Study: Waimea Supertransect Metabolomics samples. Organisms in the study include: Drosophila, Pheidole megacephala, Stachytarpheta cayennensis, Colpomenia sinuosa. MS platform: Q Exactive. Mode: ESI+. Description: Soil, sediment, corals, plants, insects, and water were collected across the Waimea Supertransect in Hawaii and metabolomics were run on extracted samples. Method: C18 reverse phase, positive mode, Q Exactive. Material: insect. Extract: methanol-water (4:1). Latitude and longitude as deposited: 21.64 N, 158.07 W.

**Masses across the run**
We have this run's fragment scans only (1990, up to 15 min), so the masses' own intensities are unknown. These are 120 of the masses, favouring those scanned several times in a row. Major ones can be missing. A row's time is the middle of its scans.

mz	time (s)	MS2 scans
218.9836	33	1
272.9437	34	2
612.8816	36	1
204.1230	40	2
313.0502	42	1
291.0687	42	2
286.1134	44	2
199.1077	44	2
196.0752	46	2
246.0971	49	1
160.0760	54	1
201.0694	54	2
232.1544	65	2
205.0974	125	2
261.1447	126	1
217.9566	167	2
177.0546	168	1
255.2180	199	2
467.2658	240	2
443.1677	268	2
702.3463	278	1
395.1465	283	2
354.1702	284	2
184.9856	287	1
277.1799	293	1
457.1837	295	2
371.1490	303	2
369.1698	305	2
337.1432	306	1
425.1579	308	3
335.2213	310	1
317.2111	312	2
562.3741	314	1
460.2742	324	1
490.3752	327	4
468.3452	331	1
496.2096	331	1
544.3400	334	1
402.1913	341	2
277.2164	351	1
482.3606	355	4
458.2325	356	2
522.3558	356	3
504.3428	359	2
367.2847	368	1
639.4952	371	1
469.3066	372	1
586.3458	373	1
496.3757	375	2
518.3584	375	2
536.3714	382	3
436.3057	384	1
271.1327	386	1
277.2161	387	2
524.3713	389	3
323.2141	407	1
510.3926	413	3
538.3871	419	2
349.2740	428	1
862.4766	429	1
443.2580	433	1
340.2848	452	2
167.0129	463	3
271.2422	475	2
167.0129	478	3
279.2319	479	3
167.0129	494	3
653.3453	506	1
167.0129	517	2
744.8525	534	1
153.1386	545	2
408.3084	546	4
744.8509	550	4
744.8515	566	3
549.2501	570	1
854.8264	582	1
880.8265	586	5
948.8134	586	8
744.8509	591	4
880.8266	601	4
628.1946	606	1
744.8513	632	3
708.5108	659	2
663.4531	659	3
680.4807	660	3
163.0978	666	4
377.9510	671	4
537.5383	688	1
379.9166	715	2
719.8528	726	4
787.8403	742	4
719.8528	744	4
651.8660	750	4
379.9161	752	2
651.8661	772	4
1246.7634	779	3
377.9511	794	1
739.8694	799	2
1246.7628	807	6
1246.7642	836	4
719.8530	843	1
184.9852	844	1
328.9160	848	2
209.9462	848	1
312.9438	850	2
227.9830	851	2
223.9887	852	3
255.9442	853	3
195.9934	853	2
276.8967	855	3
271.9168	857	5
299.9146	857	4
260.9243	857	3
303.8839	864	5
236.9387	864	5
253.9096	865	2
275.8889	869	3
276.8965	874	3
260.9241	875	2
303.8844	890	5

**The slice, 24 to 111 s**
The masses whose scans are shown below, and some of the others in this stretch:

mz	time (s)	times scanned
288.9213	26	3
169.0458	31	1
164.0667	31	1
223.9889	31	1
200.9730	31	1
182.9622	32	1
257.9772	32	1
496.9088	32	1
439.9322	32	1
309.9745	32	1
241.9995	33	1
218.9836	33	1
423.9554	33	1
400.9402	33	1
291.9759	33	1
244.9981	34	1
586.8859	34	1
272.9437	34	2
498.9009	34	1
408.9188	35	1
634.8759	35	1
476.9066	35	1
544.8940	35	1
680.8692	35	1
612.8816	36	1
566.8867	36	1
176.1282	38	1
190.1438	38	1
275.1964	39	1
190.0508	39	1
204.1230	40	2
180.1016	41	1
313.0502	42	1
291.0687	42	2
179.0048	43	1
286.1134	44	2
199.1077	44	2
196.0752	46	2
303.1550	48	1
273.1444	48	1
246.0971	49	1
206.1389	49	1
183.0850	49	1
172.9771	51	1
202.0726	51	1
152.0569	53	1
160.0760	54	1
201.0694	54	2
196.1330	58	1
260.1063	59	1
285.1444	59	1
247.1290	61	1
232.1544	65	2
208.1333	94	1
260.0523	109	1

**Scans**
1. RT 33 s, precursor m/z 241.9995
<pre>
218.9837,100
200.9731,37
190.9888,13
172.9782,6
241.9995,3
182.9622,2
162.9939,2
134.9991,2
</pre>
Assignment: Reads as inorganic or metal-containing ion. Estimated probability 0.80.

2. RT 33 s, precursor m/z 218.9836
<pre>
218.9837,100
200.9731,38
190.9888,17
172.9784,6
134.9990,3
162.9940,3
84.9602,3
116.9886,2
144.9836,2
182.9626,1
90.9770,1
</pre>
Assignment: Reads as inorganic or metal-containing ion. This scan alone may not settle the call. Estimated probability 0.78.

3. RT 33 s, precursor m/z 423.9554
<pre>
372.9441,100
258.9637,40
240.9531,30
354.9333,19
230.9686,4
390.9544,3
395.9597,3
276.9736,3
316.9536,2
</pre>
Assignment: Reads as inorganic or metal-containing ion. Estimated probability 0.80.

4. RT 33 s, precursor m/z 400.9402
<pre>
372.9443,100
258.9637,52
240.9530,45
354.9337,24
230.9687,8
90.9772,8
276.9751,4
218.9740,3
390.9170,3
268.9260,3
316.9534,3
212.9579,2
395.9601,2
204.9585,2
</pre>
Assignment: Reads as inorganic or metal-containing ion. Estimated probability 0.80.

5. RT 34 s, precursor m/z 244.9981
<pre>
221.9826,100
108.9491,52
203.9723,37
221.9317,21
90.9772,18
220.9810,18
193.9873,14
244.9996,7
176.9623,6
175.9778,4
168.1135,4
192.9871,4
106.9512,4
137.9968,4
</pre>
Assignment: Reads as inorganic or metal-containing ion. Estimated probability 0.80.

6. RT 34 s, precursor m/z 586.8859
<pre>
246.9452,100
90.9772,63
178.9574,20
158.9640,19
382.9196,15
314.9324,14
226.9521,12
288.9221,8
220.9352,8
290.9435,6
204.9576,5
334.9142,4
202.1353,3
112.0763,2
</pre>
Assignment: Reads as inorganic or metal-containing ion. Estimated probability 0.80.

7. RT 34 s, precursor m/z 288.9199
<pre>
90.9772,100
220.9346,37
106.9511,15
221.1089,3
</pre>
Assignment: Reads as inorganic or metal-containing ion. Estimated probability 0.80.

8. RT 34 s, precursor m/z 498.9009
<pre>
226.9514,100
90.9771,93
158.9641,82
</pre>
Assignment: Reads as salt cluster ion. Estimated probability 0.96.

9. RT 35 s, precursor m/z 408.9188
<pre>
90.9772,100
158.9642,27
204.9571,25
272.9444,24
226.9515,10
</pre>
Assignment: Reads as inorganic or metal-containing ion. Estimated probability 0.80.

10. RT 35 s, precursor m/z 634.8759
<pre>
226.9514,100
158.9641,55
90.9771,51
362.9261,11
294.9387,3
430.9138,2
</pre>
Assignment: Reads as salt cluster ion. Estimated probability 0.80.

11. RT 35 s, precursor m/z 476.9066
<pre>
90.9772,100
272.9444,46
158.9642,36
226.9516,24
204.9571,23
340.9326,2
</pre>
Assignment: Reads as inorganic or metal-containing ion. Estimated probability 0.80.

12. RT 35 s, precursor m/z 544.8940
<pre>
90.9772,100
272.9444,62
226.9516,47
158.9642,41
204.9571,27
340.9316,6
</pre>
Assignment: Reads as inorganic or metal-containing ion. Estimated probability 0.80.

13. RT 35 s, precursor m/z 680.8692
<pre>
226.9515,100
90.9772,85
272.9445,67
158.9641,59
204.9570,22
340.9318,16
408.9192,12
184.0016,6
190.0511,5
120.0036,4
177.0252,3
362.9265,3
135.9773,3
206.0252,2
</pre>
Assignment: Reads as inorganic or metal-containing ion. Estimated probability 0.80.

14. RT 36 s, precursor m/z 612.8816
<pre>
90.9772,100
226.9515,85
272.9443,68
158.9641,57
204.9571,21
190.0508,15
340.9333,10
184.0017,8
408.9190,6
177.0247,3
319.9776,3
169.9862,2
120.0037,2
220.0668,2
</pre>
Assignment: Reads as inorganic or metal-containing ion. Estimated probability 0.80.

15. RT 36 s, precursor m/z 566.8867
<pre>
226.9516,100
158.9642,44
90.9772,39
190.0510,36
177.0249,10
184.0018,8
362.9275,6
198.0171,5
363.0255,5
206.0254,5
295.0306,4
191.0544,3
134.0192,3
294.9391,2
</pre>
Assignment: Reads as salt cluster ion. Estimated probability 0.80.

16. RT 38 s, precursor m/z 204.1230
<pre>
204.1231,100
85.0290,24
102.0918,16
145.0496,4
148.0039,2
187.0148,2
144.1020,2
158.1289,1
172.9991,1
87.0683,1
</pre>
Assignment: Likely Acetylcarnitine, CC(=O)OC(CC(=O)O)C[N+](C)(C)C (C9H18NO4, [M]+). Estimated probability 0.89.
Chance of each structure for C9H18NO4 [M]+: 0.89 Acetylcarnitine, CC(=O)OC(CC(=O)O)C[N+](C)(C)C; 0.11 other
Assigned peaks: 204.1231 C9H18NO4+ precursor; 145.0496 C6H9O4+ loss of C3H9N; 144.1020 C7H14NO2+ loss of C2H4O2; 102.0918 C5H12NO+; 85.0290 C4H5O2+ acylcarnitine marker

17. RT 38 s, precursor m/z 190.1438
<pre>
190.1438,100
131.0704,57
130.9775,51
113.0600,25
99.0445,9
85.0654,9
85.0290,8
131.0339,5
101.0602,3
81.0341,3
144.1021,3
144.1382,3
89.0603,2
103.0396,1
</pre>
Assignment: The ion is C9H20NO3+. Estimated probability 1.00.
Assigned peaks: 190.1438 C9H20NO3+ precursor; 144.1382 C8H18NO+ loss of CH2O2; 144.1021 C7H14NO2+ loss of C2H6O; 131.0704 C6H11O3+ loss of C3H9N; 113.0600 C6H9O2+; 101.0602 C5H9O2+ loss of C4H11NO; 99.0445 C5H7O2+; 85.0654 C5H9O+; 85.0290 C4H5O2+; 81.0341 C5H5O+

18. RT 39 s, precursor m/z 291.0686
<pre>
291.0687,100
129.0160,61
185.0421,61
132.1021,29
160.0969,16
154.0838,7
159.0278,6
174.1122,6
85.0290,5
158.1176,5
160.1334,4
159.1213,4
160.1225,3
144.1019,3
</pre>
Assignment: C9H16NaO9+; most likely C9H16O9 as [M+Na]+. No structure assigned. This scan alone may not settle the call. Estimated probability 0.92.
Chance of each structure for C9H16O9 [M+Na]+: 0.08 O=C(O)C1OC(OCC(O)CO)C(O)C(O)C1O (in silico); 0.08 O=C(O)C1OC(OC(CO)CO)C(O)C(O)C1O (in silico); 0.84 other
Assigned peaks: 291.0687 C9H16NaO9+ precursor; 185.0421 C6H10NaO5+; 129.0160 C3H6NaO4+; 85.0290 C4H5O2+

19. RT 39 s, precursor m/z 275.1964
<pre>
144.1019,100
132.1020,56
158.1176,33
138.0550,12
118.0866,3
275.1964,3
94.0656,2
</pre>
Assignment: Tentative composition C13H27N2O4+. Estimated probability 0.55. Likely class: Carboxylic acids and derivatives.
Assigned peaks: 275.1964 C13H27N2O4+ precursor; 158.1176 C8H16NO2+; 144.1019 C7H14NO2+; 138.0550 C7H8NO2+; 132.1020 C6H14NO2+

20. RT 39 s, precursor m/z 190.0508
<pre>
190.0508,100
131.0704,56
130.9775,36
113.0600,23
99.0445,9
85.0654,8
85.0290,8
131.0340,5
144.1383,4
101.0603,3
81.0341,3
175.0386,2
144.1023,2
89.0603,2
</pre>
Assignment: Tentative composition C5H13NNaO3S+.

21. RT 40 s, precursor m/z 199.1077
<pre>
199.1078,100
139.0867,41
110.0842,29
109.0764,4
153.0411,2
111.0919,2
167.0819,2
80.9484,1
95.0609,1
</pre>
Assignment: The ion is C9H15N2O3+. Estimated probability 1.00.
Assigned peaks: 199.1078 C9H15N2O3+ precursor; 139.0867 C7H11N2O+ loss of C2H4O2; 111.0919 C6H11N2+ loss of C3H4O3; 109.0764 C6H9N2+ loss of C3H6O3

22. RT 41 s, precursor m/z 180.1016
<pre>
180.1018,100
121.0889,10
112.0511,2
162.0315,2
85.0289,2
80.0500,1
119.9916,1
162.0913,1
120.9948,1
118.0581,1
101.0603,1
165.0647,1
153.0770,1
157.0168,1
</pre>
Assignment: C10H14NO2+; most likely C10H13NO2 as [M+H]+. No structure assigned. Estimated probability 0.88.
Assigned peaks: 180.1018 C10H14NO2+ precursor; 162.0913 C10H12NO+ loss of H2O; 121.0889 C8H11N+•; 101.0603 C5H9O2+ loss of C5H5N; 85.0289 C4H5O2+ loss of C6H9N; 80.0500 C5H6N+

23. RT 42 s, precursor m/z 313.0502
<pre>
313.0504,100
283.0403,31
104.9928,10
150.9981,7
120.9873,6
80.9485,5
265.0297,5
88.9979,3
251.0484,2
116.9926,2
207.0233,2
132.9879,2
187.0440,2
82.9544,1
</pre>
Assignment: Elutes with scan 18, and the two masses fit one molecule, C9H16O9, as [M+Na]+ there and [M+2Na-H]+ here. Without that clue: Mass differences fit CH2O to 283.0403, C6H10O5 to 150.9981.

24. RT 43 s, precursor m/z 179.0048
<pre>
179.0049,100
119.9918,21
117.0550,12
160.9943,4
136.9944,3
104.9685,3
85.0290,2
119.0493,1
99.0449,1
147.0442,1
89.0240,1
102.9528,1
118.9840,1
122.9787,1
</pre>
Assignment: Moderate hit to Arsenobetaine, C[As+](C)(C)CC(=O)[O-]; C5H11AsO2 as [M+H]+. The formula is firmer than the structure. Compound class: Organic acids and derivatives / Carboxylic acids and derivatives.

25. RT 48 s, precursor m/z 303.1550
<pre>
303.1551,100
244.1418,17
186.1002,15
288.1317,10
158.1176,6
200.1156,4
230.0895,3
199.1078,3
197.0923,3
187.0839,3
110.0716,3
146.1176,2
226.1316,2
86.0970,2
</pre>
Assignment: [M+H]+ of C13H22N2O6; a weak lead is COC1=C(NCC(C)O)CC(O)(CO)CC1=NCC(=O)O or something close to it. Estimated probability 0.52.
Assigned peaks: 303.1551 C13H23N2O6+ precursor; 288.1317 C12H20N2O6+•; 230.0895 C9H14N2O5+•; 226.1316 C11H18N2O3+•; 199.1078 C9H15N2O3+; 197.0923 C9H13N2O3+; 158.1176 C8H16NO2+; 146.1176 C7H16NO2+; 86.0970 C5H12N+

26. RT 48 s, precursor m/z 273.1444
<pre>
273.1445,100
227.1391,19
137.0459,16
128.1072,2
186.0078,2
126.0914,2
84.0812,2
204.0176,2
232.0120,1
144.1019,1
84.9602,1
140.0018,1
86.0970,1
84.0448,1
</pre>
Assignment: Tentative composition C12H21N2O5+. Another ion of the same compound would help confirm this. Estimated probability 0.78.
Assigned peaks: 273.1445 C12H21N2O5+ precursor; 227.1391 C11H19N2O3+ loss of CH2O2; 144.1019 C7H14NO2+; 128.1072 C7H14NO+; 126.0914 C7H12NO+; 84.0812 C5H10N+

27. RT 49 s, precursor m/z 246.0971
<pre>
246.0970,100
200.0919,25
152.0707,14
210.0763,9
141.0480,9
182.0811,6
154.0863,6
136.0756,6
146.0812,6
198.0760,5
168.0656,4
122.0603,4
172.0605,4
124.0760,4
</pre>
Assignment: [M+H]+ of C10H15NO6; best candidate, uncertain: Mycosporine glycine, COC1=C(NCC(=O)O)CC(O)(CO)CC1=O. Estimated probability 0.53.
Chance of each structure for C10H15NO6 [M+H]+: 0.53 Mycosporine glycine, COC1=C(NCC(=O)O)CC(O)(CO)CC1=O; 0.47 other
Assigned peaks: 246.0970 C10H16NO6+ precursor; 210.0763 C10H12NO4+ loss of 2 H2O; 200.0919 C9H14NO4+ loss of CH2O2; 198.0760 C9H12NO4+ loss of CH4O2; 182.0811 C9H12NO3+ loss of CH2O2 + H2O; 172.0605 C7H10NO4+ loss of C3H6O2; 168.0656 C8H10NO3+ loss of C2H6O3; 154.0863 C8H12NO2+ loss of C2H4O4; 152.0707 C8H10NO2+ loss of C2H6O4; 146.0812 C6H12NO3+; 136.0756 C8H10NO+; 124.0760 C7H10NO+; 122.0603 C7H8NO+

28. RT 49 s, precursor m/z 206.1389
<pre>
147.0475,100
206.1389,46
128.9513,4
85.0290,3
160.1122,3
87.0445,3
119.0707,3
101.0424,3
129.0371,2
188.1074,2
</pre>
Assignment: The ion is C9H20NO4+. This scan alone may not settle the call.

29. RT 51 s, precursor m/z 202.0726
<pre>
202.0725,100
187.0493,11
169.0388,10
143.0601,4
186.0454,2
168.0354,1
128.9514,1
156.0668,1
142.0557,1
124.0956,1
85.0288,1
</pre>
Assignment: The ion is C8H13N2O2S+. What was isolated is the M+1 isotope of that ion.

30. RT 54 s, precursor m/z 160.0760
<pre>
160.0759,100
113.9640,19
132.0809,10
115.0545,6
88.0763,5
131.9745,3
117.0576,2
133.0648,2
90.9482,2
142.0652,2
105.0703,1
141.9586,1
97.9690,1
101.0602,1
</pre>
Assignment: The ion is C10H10NO+.

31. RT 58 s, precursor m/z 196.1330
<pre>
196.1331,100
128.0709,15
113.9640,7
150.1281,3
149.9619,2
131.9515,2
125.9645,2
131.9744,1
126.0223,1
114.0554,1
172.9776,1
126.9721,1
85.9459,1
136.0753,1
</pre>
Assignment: The ion is C11H18NO2+. Estimated probability 0.98.
Assigned peaks: 196.1331 C11H18NO2+ precursor; 150.1281 C10H16N+ loss of CH2O2; 136.0753 C8H10NO+ loss of C3H8O; 128.0709 C6H10NO2+ loss of C5H8; 114.0554 C5H8NO2+ loss of C6H10

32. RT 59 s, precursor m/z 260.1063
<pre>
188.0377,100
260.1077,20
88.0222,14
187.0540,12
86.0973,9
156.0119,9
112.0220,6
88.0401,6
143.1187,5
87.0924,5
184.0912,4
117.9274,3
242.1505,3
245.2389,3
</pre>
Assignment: Formula only (level 4): C10H17N3O3S, [M+H]+.
Assigned peaks: 260.1077 C10H18N3O3S+ precursor; 188.0377 C7H10NO3S+ loss of C3H8N2; 187.0540 C7H11N2O2S+ loss of C3H7NO; 156.0119 C6H6NO2S+; 143.1187 C7H15N2O+; 112.0220 C5H6NS+; 88.0401 C3H6NO2+; 88.0222 C3H6NS+; 87.0924 C4H11N2+; 86.0973 C5H12N+

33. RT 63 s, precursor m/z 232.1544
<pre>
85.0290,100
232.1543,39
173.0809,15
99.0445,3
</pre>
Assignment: The ion is C11H22NO4+. Estimated probability 1.00.
Assigned peaks: 232.1543 C11H22NO4+ precursor; 173.0809 C8H13O4+ loss of C3H9N; 85.0290 C4H5O2+

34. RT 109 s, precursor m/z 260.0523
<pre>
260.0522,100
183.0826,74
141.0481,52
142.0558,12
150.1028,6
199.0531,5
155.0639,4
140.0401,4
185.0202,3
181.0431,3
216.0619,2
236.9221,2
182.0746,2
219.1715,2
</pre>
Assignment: Ranked ion formulas (unconfirmed): C9H14N3O2S2+ 0.78. Assuming C9H14N3O2S2+: assigned ions: 199.0531 C8H11N2O2S+, 185.0202 C7H9N2S2+, 155.0639 C7H11N2S+, 150.1028 C8H12N3+, 141.0481 C6H9N2S+.

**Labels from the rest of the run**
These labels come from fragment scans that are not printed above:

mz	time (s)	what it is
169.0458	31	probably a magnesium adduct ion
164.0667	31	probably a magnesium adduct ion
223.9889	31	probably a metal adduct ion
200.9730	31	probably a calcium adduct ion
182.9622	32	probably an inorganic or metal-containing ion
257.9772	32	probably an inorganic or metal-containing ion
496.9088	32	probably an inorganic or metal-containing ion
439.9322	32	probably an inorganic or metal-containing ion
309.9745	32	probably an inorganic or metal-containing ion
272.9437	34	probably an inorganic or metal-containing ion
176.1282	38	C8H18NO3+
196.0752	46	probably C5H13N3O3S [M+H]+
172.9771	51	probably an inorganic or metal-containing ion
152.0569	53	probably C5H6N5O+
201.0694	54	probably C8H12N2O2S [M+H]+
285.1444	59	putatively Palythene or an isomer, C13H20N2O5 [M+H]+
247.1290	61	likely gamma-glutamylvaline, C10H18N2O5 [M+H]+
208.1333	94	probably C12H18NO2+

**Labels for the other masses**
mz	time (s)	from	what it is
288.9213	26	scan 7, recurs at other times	probably an inorganic or metal-containing ion (perhaps background, or a peak's tail)
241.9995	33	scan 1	probably an inorganic or metal-containing ion
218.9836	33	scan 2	probably an inorganic or metal-containing ion
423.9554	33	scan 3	probably an inorganic or metal-containing ion
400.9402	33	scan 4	probably an inorganic or metal-containing ion
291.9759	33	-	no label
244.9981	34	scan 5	probably an inorganic or metal-containing ion
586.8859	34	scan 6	probably an inorganic or metal-containing ion
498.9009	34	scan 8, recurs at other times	probably a salt cluster ion (perhaps background, or a peak's tail)
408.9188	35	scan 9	probably an inorganic or metal-containing ion
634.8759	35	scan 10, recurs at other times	probably a salt cluster ion (perhaps background, or a peak's tail)
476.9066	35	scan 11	probably an inorganic or metal-containing ion
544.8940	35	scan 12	probably an inorganic or metal-containing ion
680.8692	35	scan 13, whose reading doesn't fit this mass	no label
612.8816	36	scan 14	probably an inorganic or metal-containing ion
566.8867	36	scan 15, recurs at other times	probably a salt cluster ion (perhaps background, or a peak's tail)
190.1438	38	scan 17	C9H20NO3+
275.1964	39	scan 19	tentatively C13H27N2O4+
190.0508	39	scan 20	tentatively C5H13NNaO3S+
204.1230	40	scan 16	likely Acetylcarnitine, C9H18NO4 [M]+
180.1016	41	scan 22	probably C10H13NO2 [M+H]+
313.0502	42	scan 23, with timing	probably [M+2Na-H]+ of the molecule that gives 291.0687 (C9H16O9)
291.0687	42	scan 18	probably C9H16O9 [M+Na]+
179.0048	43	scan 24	tentatively Arsenobetaine or an isomer, C5H11AsO2 [M+H]+
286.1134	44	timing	probably [M+NH4]+ of the molecule that gives 291.0687 (C9H16O9)
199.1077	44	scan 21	C9H15N2O3+
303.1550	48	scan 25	tentatively COC1=C(NCC(C)O)CC(O)(CO)CC1=NCC(=O)O or an isomer, C13H22N2O6 [M+H]+
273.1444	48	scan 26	tentatively C12H21N2O5+
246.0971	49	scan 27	tentatively Mycosporine glycine, C10H15NO6 [M+H]+
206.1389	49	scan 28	probably C9H20NO4+
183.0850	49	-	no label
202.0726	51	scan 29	perhaps an isotope peak of C8H13N2O2S+
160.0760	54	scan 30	probably C10H10NO+
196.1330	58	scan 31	C11H18NO2+
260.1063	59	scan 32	probably C10H17N3O3S [M+H]+
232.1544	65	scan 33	C11H22NO4+
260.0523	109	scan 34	no label

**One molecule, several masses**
- At 42 s, 3 masses probably come from one molecule, C9H16O9: 291.0687 [M+Na]+, 286.1134 [M+NH4]+ and 313.0502 [M+2Na-H]+.